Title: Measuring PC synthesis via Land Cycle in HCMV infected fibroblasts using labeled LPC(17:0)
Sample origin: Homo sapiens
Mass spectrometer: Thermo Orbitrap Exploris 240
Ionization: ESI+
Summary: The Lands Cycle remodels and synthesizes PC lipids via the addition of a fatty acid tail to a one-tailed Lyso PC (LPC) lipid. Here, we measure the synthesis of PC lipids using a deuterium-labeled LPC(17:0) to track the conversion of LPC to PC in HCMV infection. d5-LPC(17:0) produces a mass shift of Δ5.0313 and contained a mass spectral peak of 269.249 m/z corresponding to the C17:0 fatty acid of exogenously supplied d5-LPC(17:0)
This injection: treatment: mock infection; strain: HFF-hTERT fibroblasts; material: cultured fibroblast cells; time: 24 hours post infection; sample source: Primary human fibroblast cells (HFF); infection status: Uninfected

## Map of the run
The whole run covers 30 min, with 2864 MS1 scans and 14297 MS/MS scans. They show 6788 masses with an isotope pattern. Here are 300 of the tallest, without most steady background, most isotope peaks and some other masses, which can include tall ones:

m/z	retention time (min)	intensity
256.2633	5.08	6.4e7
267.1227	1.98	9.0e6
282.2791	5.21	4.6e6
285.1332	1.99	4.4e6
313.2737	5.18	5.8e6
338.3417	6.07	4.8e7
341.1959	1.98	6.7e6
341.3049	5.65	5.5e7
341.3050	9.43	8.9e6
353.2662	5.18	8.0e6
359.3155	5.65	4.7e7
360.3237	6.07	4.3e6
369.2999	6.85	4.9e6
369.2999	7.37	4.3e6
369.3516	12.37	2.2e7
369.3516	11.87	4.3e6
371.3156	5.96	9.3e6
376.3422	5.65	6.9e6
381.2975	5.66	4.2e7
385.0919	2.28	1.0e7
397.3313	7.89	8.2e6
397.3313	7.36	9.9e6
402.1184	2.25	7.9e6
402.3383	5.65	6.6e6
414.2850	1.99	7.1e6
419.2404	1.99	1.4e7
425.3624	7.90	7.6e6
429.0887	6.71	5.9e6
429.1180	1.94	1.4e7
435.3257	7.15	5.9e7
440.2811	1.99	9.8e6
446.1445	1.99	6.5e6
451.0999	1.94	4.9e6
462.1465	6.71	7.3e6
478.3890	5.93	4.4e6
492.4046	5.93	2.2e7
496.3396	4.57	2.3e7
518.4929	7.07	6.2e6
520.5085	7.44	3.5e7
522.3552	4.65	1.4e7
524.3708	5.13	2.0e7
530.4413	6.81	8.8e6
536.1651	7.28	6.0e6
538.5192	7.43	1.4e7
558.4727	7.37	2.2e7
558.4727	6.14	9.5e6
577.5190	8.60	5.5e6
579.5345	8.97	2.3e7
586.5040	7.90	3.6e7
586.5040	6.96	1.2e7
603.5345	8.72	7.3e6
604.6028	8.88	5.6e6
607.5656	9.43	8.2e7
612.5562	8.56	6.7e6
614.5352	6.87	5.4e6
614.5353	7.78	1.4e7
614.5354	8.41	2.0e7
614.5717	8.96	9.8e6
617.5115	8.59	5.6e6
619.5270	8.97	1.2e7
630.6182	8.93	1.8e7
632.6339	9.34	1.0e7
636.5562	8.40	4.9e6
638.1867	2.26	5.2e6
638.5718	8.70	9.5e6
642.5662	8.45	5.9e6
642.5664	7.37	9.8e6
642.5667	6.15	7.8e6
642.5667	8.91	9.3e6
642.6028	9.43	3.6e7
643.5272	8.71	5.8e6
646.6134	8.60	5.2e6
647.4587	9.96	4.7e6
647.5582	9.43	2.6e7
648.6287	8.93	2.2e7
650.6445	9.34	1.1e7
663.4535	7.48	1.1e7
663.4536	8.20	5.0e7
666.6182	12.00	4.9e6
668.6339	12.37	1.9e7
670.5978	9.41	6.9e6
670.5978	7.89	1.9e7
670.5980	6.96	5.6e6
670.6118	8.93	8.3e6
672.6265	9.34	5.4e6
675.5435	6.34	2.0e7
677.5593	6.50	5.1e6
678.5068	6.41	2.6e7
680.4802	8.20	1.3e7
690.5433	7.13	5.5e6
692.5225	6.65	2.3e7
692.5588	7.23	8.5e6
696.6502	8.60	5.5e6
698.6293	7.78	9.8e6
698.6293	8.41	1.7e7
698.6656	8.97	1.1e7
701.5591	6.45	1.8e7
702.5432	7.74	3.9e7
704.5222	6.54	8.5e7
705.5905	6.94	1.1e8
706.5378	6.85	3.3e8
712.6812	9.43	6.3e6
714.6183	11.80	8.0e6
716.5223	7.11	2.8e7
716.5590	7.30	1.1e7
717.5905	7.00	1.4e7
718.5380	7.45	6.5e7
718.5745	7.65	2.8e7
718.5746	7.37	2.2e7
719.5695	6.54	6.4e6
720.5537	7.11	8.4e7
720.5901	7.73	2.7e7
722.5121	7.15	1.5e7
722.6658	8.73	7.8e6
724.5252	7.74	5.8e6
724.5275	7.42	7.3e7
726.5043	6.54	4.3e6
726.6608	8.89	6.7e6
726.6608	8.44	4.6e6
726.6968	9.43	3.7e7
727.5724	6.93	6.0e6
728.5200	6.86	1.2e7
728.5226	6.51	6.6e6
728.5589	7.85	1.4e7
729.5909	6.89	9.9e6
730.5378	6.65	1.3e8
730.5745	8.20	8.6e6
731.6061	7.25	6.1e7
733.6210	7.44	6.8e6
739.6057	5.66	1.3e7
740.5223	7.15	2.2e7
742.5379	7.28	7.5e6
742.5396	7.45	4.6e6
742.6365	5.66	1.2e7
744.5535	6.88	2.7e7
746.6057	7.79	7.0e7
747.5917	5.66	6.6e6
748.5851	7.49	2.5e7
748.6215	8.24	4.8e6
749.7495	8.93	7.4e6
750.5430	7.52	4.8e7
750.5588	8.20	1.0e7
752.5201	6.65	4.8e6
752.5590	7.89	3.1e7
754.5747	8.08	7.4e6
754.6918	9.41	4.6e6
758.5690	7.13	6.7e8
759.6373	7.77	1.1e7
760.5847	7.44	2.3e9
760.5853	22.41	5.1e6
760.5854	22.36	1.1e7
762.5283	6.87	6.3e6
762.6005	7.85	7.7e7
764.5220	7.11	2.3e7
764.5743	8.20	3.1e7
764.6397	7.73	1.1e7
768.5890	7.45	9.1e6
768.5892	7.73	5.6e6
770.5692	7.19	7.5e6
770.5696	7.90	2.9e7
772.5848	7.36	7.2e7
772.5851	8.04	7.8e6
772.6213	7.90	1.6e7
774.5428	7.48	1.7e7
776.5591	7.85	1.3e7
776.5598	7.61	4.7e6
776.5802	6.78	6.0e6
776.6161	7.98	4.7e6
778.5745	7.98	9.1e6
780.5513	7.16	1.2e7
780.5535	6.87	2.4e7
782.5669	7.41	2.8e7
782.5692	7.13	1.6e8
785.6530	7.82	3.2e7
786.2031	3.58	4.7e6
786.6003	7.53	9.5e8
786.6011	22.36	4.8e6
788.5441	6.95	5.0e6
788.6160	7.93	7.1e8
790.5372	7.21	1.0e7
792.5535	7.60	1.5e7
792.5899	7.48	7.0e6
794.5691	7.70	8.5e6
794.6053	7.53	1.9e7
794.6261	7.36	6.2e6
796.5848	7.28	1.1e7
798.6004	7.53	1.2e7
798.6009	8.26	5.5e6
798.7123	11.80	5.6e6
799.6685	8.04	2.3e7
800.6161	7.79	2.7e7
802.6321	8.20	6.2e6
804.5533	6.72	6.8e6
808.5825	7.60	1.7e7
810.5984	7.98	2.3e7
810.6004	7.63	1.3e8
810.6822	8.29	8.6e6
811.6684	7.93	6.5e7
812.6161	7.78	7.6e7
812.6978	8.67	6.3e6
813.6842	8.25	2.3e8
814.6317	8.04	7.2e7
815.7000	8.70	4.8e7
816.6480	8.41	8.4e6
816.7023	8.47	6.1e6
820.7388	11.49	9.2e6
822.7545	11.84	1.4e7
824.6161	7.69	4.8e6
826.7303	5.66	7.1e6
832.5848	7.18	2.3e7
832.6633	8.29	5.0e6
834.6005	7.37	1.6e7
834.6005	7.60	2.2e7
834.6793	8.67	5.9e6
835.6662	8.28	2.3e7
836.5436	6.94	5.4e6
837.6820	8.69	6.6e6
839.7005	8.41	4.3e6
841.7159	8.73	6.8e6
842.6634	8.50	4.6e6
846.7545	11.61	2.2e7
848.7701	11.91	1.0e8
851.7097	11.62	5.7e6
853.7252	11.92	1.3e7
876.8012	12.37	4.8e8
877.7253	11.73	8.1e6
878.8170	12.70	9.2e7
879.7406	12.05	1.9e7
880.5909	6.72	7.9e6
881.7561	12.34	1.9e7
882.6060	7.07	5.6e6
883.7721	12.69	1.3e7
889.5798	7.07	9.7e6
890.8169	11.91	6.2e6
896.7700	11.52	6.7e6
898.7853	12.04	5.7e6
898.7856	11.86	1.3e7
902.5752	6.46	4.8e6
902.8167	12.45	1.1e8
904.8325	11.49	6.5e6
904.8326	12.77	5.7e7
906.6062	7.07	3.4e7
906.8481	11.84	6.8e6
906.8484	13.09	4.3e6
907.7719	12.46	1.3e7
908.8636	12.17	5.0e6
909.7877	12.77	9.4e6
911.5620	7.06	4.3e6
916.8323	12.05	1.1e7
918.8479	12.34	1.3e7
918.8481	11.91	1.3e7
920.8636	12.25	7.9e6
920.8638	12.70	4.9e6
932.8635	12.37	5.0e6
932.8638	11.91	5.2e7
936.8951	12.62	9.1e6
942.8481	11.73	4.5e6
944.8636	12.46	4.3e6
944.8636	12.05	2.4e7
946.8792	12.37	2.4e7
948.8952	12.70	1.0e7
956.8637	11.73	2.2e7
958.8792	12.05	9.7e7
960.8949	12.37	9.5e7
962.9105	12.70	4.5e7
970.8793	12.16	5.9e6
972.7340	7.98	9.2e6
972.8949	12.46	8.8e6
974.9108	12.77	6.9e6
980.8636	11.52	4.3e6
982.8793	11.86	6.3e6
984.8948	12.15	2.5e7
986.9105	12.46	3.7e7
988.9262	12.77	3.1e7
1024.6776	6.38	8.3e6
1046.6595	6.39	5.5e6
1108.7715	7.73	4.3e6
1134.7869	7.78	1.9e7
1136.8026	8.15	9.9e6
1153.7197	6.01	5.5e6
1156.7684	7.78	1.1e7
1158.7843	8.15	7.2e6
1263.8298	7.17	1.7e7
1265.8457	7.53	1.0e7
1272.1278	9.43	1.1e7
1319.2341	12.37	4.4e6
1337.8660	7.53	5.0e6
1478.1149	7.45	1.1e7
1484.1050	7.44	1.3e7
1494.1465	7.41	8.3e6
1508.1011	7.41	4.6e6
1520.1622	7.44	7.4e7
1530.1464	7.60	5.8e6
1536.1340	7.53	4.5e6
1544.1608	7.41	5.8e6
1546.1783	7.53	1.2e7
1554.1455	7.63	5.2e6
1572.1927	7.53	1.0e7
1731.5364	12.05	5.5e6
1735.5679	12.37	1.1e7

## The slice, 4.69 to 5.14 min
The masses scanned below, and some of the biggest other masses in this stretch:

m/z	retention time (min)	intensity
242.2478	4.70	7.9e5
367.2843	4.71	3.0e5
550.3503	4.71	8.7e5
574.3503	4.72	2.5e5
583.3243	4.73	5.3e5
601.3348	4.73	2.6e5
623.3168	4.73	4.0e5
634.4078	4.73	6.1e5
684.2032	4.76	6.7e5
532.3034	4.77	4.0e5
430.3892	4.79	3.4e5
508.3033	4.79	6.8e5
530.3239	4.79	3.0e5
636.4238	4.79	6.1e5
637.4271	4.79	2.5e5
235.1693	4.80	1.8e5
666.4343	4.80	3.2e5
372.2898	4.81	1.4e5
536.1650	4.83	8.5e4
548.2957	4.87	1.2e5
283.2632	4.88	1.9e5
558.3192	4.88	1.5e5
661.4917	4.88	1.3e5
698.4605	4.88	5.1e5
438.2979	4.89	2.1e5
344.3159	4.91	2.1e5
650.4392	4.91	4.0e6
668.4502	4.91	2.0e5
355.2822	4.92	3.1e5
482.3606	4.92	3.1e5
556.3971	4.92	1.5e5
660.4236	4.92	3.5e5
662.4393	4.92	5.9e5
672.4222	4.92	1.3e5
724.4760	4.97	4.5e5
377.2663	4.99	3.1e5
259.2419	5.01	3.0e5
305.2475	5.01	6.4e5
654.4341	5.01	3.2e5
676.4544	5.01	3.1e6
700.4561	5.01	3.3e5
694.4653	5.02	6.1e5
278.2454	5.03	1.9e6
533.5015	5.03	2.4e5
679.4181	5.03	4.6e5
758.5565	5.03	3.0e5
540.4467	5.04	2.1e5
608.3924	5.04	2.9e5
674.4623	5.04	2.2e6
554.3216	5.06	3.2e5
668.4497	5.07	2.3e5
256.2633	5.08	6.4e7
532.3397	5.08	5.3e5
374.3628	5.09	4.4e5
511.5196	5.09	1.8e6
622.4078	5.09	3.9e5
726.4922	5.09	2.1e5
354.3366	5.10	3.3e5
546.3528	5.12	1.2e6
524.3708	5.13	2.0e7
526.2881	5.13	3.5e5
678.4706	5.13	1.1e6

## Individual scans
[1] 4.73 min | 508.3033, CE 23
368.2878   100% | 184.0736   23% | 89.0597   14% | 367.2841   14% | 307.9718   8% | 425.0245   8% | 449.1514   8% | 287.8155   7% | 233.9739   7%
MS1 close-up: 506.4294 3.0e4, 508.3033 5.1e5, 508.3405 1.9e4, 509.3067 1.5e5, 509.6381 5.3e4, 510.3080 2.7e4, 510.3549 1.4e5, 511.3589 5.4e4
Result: Tentative composition C24H47NO8P+. This scan alone may not settle the call.

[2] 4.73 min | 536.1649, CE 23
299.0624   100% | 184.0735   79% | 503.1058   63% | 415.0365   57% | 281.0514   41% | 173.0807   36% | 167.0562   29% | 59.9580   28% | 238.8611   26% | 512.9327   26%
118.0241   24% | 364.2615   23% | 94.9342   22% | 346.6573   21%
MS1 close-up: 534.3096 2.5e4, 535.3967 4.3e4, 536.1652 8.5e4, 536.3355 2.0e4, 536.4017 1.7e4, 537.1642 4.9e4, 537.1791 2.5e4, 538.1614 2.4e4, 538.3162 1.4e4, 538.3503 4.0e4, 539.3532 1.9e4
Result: Unknown.

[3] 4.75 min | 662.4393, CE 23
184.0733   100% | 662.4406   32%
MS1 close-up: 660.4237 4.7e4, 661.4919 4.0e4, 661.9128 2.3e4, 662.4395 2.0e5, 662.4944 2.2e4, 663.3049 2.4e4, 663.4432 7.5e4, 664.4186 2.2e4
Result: A weak lead: PS O-28:2, C34H64NO9P, [M+H]+. Confidence 0.54.
Peaks: m/z 184.0733 C5H15NO4P+ | m/z 662.4406 precursor

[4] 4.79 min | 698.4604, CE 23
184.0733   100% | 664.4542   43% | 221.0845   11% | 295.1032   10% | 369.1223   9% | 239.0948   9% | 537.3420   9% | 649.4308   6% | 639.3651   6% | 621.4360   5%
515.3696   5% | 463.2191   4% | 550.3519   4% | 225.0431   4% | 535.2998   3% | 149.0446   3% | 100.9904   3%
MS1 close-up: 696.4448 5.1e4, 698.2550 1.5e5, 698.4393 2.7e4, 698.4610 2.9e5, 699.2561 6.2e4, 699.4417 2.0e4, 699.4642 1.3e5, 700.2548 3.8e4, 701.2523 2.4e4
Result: Tentative composition C34H69NO11P+. Another ion of the same compound would help confirm this. Confidence 0.53.
Peaks: m/z 184.0733 C5H15NO4P+ | m/z 515.3696 C25H56O8P+

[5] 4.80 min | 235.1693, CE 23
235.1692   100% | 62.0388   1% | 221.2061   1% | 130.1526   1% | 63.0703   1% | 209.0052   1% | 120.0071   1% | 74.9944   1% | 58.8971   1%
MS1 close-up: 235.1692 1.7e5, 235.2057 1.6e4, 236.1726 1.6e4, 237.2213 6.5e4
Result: Tentative composition C15H23O2+. This scan alone may not settle the call.

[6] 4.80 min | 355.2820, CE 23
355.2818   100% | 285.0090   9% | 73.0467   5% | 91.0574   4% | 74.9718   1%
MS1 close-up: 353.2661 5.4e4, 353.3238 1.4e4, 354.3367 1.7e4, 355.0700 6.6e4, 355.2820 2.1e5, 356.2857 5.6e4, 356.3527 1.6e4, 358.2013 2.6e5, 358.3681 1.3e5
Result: Reads as siloxane background ion. Confidence 0.95.

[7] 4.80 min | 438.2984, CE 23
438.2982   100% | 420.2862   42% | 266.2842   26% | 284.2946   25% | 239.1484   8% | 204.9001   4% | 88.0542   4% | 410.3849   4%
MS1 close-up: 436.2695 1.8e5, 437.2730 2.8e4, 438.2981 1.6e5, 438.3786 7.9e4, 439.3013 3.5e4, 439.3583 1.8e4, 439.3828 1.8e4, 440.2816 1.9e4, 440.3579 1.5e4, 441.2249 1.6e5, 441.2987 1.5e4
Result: Likely the lipid LPE O-16:1 (C21H44NO6P, [M+H]+). Confidence 0.90.
Peaks: m/z 266.2842 C18H36N+ | m/z 284.2946 C18H38NO+ | m/z 420.2862 C21H43NO5P+ (loss of H2O) | m/z 438.2982 precursor

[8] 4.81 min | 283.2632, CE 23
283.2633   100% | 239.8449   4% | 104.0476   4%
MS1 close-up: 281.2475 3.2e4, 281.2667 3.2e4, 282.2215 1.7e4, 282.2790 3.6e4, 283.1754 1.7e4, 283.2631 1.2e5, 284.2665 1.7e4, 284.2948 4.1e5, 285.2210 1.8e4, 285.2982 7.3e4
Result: Composition C18H35O2+; not identified further. Possibly formed in the source.

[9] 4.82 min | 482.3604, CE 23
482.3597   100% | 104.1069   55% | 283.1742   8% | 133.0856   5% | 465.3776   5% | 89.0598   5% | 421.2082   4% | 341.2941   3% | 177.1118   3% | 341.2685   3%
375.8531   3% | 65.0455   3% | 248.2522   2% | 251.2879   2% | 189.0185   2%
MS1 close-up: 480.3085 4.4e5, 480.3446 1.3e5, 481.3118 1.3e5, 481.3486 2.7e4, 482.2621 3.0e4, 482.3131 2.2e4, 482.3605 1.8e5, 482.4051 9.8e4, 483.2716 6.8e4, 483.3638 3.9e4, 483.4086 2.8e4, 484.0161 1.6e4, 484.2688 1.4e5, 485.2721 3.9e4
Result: Tentative composition C24H53NO6P+. Confidence 0.71. Likely class: Glycerophospholipids. This scan alone may not settle the call.
Peaks: m/z 104.1069 C5H14NO+ | m/z 482.3597 precursor

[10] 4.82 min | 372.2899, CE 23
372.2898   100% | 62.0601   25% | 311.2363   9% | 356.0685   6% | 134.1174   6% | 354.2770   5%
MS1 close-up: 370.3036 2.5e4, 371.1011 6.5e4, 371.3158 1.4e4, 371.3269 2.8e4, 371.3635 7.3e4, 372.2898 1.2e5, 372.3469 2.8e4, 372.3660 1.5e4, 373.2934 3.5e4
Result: NAE 22:6, C24H37NO2, [M+H]+; N-acylethanolamine by its class-specific fragments.
Peaks: m/z 62.0601 C2H8NO+ | m/z 134.1174 C6H16NO2+ | m/z 311.2363 C22H31O+ (loss of C2H7NO) | m/z 372.2898 precursor

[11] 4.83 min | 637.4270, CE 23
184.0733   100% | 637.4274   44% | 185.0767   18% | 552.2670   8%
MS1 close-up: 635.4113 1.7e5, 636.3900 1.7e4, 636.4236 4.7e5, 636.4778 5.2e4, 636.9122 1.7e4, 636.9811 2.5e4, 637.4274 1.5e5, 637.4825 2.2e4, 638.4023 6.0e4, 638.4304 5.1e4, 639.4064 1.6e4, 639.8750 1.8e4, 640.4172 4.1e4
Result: Tentative composition C32H63NO9P+. The selected precursor is its M+1 isotope peak. Confidence 0.72.

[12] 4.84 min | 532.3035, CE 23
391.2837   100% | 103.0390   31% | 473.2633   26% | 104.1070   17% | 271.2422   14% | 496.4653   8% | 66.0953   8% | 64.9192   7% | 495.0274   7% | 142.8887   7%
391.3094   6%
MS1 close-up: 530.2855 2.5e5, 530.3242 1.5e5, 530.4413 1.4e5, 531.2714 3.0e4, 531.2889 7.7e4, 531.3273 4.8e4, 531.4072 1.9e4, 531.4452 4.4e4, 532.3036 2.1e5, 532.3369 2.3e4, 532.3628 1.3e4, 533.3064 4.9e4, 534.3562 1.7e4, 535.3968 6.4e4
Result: Tentative composition C26H47NO8P+. Confidence 0.83. Likely class: Glycerophospholipids.
Peaks: m/z 103.0390 C4H7O3+ | m/z 104.1070 C5H14NO+ | m/z 271.2422 C20H31+ | m/z 391.2837 C24H39O4+

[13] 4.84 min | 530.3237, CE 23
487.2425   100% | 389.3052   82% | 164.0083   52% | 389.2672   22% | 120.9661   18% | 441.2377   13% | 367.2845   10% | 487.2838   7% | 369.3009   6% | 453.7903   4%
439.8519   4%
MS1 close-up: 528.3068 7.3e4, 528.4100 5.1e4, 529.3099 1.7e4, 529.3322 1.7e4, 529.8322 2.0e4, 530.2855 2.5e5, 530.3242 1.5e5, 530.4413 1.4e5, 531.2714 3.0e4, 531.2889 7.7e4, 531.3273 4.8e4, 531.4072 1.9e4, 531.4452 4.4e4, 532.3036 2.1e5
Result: Tentative composition C27H49NO7P+. The spectrum may be mixed.

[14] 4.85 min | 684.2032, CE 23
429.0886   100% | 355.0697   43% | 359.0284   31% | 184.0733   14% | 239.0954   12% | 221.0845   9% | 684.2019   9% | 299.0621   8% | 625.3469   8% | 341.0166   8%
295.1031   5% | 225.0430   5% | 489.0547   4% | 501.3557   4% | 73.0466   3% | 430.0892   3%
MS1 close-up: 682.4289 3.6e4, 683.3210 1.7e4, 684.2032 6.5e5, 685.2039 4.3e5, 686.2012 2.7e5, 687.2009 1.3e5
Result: Reads as siloxane background ion. Confidence 0.95.

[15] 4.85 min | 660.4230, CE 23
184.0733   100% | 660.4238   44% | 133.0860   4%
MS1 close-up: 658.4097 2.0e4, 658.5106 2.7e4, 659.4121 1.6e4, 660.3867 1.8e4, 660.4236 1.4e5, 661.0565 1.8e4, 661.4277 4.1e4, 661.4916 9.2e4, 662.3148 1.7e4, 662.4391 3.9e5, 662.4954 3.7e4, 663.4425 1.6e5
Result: Likely the lipid PS O-28:3 (C34H62NO9P, [M+H]+). Confidence 0.74.
Peaks: m/z 184.0733 C5H15NO4P+ | m/z 660.4238 precursor

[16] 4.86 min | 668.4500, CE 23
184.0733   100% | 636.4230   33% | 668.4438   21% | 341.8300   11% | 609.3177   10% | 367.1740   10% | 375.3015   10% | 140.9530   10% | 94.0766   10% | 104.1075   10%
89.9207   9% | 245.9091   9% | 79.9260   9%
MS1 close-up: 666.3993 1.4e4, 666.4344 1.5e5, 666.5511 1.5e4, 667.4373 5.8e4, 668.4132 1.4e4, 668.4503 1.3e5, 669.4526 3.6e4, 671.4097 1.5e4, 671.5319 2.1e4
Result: Mass differences fit CH4O to 636.4230. Formula candidates: C33H67NO10P+, score 0.67. Assuming C33H67NO10P+: assigned ions: 636.4230 C32H63NO9P+, 375.3015 C21H44O3P+, 367.1740 C19H27O7+, 184.0733 C5H15NO4P+, 104.1075 C5H14NO+.

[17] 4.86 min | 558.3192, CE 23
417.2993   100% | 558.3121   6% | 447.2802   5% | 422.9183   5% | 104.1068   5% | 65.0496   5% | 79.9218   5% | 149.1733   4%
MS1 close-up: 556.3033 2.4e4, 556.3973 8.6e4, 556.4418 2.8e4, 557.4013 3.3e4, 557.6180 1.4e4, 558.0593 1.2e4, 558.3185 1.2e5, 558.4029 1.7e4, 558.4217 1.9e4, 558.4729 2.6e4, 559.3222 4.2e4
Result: Tentative composition C28H49NO8P+. Confidence 0.74. Likely class: Glycerophospholipids.
Peaks: m/z 104.1068 C5H14NO+ | m/z 417.2993 C26H41O4+

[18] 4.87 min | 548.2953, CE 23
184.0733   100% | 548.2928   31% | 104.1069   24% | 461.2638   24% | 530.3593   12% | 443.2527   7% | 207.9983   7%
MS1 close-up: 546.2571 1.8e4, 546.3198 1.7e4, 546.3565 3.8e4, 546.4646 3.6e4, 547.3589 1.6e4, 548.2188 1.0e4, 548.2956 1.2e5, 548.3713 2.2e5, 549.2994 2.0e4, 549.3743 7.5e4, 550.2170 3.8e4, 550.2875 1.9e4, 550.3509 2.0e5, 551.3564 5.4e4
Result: Tentative composition C24H48NNaO9P+. Another ion of the same compound would help confirm this. Confidence 0.64. The spectrum may be mixed.
Peaks: m/z 104.1069 C5H14NO+ | m/z 207.9983 C3H8NNaO6P+ | m/z 443.2527 C21H41NaO6P+ | m/z 461.2638 C21H43NaO7P+ (loss of C3H5NO2) | m/z 548.2928 precursor

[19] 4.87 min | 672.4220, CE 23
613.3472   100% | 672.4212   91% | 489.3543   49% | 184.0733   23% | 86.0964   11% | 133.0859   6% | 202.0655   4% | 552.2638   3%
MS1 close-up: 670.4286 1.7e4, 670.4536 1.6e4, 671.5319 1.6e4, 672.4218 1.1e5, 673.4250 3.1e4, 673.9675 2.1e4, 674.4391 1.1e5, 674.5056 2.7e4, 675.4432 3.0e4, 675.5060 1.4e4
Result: Tentative composition C33H64NNaO9P+. Confidence 0.65.
Peaks: m/z 86.0964 C5H12N+ | m/z 489.3543 C28H50NaO5+ | m/z 613.3472 C30H55NaO9P+ (loss of C3H9N) | m/z 672.4212 precursor

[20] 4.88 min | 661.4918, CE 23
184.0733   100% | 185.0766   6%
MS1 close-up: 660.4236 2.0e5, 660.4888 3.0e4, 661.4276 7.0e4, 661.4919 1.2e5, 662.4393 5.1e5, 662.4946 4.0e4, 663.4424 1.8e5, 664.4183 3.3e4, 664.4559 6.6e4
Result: Tentative composition C35H70N2O7P+. Confidence 0.63.
Peaks: m/z 184.0733 C5H15NO4P+

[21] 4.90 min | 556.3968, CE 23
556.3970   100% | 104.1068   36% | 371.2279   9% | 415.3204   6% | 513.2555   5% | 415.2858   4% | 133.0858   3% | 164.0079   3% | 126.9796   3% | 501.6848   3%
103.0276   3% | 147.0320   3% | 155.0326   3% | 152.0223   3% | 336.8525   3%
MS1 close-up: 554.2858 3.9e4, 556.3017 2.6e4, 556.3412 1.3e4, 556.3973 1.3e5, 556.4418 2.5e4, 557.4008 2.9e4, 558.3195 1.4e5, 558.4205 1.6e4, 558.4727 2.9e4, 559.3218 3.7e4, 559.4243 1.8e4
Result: Unassigned.

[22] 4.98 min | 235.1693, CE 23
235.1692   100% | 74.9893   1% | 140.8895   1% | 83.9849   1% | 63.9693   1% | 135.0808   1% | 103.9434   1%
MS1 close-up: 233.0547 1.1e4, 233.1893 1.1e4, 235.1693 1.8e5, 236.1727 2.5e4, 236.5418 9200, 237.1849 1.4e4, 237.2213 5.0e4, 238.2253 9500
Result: Composition C15H23O2+; not identified further. This scan alone may not settle the call.

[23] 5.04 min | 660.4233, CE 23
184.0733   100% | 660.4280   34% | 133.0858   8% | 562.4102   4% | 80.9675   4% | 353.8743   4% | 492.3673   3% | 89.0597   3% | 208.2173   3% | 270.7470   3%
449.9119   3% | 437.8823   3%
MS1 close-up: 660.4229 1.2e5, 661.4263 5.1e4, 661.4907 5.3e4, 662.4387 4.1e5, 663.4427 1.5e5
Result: A weak lead: PS O-28:3, C34H62NO9P, [M+H]+. This scan alone may not settle the call. Confidence 0.69.
Peaks: m/z 184.0733 C5H15NO4P+ | m/z 562.4102 C33H56NO6+ | m/z 660.4280 precursor

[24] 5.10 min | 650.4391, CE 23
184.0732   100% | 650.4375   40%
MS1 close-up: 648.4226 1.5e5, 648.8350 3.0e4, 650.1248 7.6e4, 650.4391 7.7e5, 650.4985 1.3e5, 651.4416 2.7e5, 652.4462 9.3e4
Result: Lipid PC 25:1;O (C33H64NO9P, [M+H]+); chains and positions are not fixed. This scan alone may not settle the call. Confidence 0.91.
Peaks: m/z 184.0732 C5H15NO4P+ | m/z 650.4375 precursor

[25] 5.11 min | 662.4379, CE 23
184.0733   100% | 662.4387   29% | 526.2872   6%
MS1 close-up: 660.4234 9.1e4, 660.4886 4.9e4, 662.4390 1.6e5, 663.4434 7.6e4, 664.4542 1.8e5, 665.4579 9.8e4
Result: C34H65NO9P+; most likely C34H66NO10P as [M+H-H2O]+. No structure assigned. This scan alone may not settle the call. Confidence 0.77.
Peaks: m/z 184.0733 C5H15NO4P+ | m/z 662.4387 precursor

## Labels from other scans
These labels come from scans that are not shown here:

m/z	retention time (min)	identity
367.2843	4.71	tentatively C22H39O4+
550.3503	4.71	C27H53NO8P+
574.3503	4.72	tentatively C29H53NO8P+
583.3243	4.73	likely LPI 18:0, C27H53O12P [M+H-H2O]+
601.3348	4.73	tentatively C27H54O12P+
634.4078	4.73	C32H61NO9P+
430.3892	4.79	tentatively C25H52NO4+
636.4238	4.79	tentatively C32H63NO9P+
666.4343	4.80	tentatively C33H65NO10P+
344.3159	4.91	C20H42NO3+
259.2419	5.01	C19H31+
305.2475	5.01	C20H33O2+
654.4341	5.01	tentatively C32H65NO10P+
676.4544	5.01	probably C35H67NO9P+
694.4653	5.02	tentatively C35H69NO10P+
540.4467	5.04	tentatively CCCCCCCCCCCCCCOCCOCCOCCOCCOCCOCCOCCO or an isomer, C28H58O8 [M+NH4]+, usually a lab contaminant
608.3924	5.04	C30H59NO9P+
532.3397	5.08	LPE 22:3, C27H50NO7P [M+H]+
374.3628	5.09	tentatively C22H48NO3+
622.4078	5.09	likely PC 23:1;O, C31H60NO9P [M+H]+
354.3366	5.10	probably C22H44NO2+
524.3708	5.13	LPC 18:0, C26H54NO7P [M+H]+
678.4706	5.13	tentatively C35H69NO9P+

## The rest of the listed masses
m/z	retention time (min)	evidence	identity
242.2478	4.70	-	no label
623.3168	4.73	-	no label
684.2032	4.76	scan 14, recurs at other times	probably a siloxane background ion (perhaps background, or a peak's tail)
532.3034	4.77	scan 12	tentatively C26H47NO8P+
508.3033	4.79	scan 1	tentatively C24H47NO8P+
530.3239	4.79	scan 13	tentatively C27H49NO7P+ (the spectrum may be mixed)
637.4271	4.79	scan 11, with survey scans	probably an isotope peak of 636.4238
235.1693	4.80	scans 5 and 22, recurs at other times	tentatively C15H23O2+ (perhaps background, or a peak's tail)
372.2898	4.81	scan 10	NAE 22:6, C24H37NO2 [M+H]+
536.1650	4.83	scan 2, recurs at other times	no label (perhaps background, or a peak's tail)
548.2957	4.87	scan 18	tentatively C24H48NNaO9P+ (the spectrum may be mixed)
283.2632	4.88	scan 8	probably C18H35O2+
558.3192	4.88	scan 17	tentatively C28H49NO8P+
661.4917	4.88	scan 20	tentatively C35H70N2O7P+
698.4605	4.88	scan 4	tentatively C34H69NO11P+
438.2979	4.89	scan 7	likely LPE O-16:1, C21H44NO6P [M+H]+
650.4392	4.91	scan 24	likely PC 25:1;O, C33H64NO9P [M+H]+
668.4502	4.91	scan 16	no label
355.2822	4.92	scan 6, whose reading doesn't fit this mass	no label
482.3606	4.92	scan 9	tentatively C24H53NO6P+
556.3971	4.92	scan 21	no label
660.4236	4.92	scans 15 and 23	likely PS O-28:3, C34H62NO9P [M+H]+
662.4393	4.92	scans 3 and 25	tentatively PS O-28:2, C34H64NO9P [M+H]+
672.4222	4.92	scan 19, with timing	probably [M+Na]+ of the molecule that gives 650.4392 (likely PC 25:1;O)
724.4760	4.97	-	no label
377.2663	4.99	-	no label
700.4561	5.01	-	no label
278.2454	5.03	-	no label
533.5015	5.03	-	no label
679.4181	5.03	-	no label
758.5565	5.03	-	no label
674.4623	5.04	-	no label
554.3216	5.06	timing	probably [M+Na]+ of the molecule that gives 532.3397 (LPE 22:3)
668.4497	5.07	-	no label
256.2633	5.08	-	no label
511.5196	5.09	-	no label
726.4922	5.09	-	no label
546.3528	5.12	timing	probably [M+Na]+ of the molecule that gives 524.3708 (LPC 18:0)
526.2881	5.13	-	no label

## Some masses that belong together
- At 4.91 min, 2 masses probably come from one molecule, likely PC 25:1;O (C33H64NO9P): 650.4392 [M+H]+ and 672.4222 [M+Na]+.
- At 5.08 min, 2 masses probably come from one molecule, LPE 22:3 (C27H50NO7P): 532.3397 [M+H]+ and 554.3216 [M+Na]+.
- At 5.13 min, 2 masses probably come from one molecule, LPC 18:0 (C26H54NO7P): 524.3708 [M+H]+ and 546.3528 [M+Na]+.